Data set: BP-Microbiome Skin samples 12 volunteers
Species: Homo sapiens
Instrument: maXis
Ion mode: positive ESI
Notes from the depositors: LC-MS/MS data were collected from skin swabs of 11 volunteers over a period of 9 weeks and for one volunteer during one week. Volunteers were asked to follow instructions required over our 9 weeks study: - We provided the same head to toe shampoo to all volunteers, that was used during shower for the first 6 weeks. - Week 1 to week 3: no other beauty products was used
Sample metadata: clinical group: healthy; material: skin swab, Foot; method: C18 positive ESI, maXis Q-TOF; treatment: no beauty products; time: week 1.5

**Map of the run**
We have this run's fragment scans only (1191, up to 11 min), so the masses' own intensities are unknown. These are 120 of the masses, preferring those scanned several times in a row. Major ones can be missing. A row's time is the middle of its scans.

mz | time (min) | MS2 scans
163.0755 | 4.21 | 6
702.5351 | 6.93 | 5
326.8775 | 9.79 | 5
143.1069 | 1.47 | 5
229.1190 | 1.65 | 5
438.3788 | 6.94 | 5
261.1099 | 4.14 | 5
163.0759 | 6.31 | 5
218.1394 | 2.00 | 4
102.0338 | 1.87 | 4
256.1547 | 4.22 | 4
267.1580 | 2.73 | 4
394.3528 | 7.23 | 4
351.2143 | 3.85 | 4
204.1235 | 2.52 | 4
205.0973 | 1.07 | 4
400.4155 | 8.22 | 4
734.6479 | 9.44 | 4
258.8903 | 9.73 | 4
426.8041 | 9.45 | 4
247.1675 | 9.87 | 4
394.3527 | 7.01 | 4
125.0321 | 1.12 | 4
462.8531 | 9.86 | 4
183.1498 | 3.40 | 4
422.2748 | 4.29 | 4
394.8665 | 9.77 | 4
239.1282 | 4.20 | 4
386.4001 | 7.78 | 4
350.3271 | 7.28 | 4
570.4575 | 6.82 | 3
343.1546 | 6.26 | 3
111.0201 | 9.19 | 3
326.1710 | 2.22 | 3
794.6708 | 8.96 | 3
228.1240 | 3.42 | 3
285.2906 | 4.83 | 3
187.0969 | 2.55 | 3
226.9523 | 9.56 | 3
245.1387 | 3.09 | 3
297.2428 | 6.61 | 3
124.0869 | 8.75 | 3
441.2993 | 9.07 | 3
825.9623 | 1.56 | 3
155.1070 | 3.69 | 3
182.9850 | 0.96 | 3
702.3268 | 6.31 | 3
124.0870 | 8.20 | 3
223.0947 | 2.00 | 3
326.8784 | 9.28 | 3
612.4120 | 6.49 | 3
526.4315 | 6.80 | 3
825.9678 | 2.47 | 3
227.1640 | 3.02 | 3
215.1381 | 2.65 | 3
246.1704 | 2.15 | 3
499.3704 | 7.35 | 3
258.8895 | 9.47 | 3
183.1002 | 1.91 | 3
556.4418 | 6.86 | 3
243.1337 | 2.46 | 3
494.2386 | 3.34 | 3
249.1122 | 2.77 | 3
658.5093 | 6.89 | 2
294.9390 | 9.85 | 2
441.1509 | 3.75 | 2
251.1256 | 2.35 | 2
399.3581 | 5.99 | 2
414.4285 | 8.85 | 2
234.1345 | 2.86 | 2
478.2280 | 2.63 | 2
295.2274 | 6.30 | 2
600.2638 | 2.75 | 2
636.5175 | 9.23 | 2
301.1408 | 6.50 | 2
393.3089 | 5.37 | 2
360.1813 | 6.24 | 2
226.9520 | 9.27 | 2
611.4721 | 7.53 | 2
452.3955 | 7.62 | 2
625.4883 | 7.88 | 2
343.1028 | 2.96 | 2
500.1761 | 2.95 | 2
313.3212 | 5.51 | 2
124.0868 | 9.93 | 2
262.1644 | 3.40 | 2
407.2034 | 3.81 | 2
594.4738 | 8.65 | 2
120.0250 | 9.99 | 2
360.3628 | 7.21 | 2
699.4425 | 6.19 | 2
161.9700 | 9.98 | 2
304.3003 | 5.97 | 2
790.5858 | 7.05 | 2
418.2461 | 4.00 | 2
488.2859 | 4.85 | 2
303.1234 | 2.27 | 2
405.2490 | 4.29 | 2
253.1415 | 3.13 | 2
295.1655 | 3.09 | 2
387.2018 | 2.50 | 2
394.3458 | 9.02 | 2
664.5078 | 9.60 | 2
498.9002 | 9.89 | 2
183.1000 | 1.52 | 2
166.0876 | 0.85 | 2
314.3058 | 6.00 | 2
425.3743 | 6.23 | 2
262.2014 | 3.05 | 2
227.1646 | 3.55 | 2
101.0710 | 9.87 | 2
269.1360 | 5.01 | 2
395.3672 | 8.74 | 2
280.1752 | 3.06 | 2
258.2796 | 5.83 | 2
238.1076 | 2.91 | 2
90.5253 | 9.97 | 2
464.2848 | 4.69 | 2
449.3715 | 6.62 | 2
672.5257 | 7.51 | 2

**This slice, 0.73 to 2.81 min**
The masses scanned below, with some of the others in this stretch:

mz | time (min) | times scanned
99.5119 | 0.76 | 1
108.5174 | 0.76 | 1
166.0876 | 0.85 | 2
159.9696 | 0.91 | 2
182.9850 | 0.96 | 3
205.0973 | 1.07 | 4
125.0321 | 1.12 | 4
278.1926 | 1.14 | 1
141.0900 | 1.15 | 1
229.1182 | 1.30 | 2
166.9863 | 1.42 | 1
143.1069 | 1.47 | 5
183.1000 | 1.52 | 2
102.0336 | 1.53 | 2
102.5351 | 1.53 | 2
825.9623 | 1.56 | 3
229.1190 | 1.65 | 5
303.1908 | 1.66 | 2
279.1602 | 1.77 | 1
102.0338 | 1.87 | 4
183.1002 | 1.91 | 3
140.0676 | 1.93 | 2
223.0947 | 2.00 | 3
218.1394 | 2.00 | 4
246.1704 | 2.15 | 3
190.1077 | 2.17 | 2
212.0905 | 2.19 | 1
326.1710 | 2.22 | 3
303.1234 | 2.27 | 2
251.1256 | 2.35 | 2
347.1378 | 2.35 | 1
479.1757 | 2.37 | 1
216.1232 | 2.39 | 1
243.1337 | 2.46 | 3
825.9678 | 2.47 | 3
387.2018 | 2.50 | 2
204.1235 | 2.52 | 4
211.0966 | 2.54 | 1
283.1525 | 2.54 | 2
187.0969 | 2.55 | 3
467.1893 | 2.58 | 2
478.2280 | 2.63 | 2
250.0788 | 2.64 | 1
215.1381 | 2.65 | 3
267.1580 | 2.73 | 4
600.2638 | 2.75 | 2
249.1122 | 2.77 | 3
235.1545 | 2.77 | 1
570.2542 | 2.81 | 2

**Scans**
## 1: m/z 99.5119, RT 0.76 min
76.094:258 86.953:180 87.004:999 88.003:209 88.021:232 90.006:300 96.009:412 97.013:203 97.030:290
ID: Not annotated.

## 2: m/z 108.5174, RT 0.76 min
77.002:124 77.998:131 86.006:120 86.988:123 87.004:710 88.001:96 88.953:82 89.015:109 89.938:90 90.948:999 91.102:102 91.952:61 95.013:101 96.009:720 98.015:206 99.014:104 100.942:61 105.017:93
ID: No confident match or formula.

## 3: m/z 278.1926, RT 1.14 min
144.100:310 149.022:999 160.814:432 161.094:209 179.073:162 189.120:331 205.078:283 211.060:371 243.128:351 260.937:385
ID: Tentative composition C20H24N+. A better scan would help confirm this. Much of the strong signal is not assigned to this ion.

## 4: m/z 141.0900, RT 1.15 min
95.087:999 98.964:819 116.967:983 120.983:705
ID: Tentative composition C8H13O2+. A better scan would help confirm this.

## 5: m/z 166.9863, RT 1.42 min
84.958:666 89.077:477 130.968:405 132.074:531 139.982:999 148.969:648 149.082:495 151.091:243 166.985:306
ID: Reads as inorganic or metal-containing ion. A better scan would help confirm this.

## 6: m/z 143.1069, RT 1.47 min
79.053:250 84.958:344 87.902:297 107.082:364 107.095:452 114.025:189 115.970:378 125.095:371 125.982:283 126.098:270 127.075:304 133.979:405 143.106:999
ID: C8H15O2+; most likely C8H14O2 as [M+H]+. No structure assigned. Much of the strong signal is not assigned to this ion.

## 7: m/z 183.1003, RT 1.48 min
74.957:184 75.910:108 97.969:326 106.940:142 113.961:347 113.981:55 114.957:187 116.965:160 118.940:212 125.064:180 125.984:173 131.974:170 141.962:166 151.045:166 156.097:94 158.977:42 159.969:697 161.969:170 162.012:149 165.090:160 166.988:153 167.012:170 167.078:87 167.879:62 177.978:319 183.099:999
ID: Reads as inorganic or metal-containing ion. A better scan would help confirm this.

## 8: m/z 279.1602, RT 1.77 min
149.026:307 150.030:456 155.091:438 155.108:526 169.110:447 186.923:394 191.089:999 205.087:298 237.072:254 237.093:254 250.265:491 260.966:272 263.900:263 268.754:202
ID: Tentative composition C16H23O4+. A better scan would help confirm this. Much of the strong signal is not assigned to this ion.

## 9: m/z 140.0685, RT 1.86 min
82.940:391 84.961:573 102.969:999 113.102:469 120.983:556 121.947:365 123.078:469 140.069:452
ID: Tentative composition C5H11NNaO2+. This ion alone may not settle the call. Much of the strong signal is not assigned to this ion.

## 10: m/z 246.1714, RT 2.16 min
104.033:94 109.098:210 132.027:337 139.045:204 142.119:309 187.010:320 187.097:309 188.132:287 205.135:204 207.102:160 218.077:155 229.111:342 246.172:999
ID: Tentative composition C12H24NO4+. A better scan would help confirm this.

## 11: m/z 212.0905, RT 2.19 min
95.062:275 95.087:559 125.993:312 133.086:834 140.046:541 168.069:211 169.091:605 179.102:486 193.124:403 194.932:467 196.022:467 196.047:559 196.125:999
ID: The ion is C8H15NNaO4+. This ion alone may not settle the call. Much of the strong signal is not assigned to this ion.

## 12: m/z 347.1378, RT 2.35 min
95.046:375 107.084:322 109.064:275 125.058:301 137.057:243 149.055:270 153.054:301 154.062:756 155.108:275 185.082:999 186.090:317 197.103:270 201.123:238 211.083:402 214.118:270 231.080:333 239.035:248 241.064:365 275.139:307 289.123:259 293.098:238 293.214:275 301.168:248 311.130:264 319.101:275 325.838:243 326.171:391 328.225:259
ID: Mass differences fit C6H10O5 to 185.082. Low-mass fragments fit 155.108 C9H15O2+.

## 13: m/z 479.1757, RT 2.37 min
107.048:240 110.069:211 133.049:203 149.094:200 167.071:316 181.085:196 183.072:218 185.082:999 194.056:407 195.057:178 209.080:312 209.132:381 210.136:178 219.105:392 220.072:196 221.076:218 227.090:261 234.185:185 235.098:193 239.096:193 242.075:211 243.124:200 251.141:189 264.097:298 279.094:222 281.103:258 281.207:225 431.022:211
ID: [M+H]+ of C20H30O13; a weak lead is Kelampayoside A, COc1cc(OC2OC(COC3OCC(O)(CO)C3O)C(O)C(O)C2O)cc(OC)c1OC or something close to it.
Peak assignments:
- m/z 107.048 C7H7O+
- m/z 133.049 C5H9O4+
- m/z 167.071 C9H11O3+
- m/z 181.085 C10H13O3+
- m/z 185.082 C9H13O4+
- m/z 209.080 C11H13O4+
- m/z 209.132 C16H17+
- m/z 227.090 C11H15O5+
- m/z 235.098 C13H15O4+
- m/z 243.124 C12H19O5+
- m/z 251.141 C18H19O+
- m/z 281.103 C14H17O6+
Candidates for C20H30O13 [M+H]+, with the chance of each:
- Kelampayoside A, COc1cc(OC2OC(COC3OCC(O)(CO)C3O)C(O)C(O)C2O)cc(OC)c1OC, p=13%
- something else, p=87%

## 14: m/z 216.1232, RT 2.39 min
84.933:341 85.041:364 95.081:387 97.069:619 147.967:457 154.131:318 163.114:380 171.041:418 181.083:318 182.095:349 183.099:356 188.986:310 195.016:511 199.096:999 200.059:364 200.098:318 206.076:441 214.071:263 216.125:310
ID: Tentative composition C10H18NO4+. Much of the strong signal is not assigned to this ion.

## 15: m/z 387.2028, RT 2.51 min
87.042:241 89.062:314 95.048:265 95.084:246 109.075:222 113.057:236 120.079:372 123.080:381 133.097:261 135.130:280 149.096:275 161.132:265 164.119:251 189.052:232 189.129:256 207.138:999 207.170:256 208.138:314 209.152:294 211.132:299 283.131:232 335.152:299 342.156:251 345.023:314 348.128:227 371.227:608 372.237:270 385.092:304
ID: Mass differences fit C6H12O6 to 207.138. Low-mass fragments fit 161.132 C12H17+.

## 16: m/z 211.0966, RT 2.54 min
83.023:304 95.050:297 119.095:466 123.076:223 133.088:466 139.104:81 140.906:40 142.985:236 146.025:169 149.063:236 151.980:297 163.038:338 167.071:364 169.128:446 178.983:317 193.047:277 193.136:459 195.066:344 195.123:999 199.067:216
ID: Tentative composition C11H15O4+. This spectrum alone may not be enough to confirm it. Much of the strong signal is not assigned to this ion.

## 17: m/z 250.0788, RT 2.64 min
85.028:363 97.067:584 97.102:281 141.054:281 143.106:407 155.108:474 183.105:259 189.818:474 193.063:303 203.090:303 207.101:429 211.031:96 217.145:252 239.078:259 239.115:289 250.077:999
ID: Unknown.

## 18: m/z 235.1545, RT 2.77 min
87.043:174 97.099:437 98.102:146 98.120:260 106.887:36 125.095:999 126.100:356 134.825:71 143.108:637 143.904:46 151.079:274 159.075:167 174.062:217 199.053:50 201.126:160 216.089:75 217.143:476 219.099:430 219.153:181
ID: Tentative composition C11H23O5+. This spectrum alone may not be enough to confirm it. Much of the strong signal is not assigned to this ion.

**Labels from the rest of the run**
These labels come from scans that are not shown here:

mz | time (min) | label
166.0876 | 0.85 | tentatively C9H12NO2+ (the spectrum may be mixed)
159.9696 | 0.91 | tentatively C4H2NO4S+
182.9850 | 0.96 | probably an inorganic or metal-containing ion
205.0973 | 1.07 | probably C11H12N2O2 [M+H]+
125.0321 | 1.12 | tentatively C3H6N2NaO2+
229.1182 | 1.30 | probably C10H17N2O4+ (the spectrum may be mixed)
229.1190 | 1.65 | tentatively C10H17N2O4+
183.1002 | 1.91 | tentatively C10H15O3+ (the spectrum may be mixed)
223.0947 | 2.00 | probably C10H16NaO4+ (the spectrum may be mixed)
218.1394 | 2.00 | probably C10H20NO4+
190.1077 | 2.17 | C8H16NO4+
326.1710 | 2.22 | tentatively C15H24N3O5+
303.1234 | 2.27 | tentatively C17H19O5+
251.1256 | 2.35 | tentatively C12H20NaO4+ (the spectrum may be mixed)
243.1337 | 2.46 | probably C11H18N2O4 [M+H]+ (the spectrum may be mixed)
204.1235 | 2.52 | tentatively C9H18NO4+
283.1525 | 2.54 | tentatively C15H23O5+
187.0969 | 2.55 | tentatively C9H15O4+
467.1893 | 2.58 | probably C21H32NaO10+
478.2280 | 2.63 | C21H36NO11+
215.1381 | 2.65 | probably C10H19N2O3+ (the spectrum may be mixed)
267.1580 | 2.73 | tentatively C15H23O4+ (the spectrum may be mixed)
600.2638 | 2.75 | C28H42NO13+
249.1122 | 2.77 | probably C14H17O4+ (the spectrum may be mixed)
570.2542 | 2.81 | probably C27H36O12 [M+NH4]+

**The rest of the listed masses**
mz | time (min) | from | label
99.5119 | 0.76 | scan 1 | unknown
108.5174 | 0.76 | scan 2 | unknown
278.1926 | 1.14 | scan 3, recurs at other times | tentatively C20H24N+ (the spectrum may be mixed) (perhaps background, or a peak's tail)
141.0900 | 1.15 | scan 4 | tentatively C8H13O2+
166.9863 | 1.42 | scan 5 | probably an inorganic or metal-containing ion
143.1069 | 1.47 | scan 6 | probably C8H14O2 [M+H]+ (the spectrum may be mixed)
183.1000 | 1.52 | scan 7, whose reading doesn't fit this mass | unknown
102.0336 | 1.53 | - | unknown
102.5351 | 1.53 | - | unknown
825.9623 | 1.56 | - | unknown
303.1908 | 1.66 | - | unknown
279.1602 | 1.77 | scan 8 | tentatively C16H23O4+ (the spectrum may be mixed)
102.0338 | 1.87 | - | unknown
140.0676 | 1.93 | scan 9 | tentatively C5H11NNaO2+ (the spectrum may be mixed)
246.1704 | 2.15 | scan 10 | tentatively C12H24NO4+
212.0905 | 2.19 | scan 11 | probably C8H15NNaO4+ (the spectrum may be mixed)
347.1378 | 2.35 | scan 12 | unknown
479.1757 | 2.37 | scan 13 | tentatively Kelampayoside A or an isomer, C20H30O13 [M+H]+
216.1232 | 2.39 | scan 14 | tentatively C10H18NO4+ (the spectrum may be mixed)
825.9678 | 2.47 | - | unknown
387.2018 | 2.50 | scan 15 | unknown
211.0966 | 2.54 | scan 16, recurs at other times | tentatively C11H15O4+ (the spectrum may be mixed) (perhaps background, or a peak's tail)
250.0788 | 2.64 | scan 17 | unknown
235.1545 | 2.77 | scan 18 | tentatively C11H23O5+ (the spectrum may be mixed)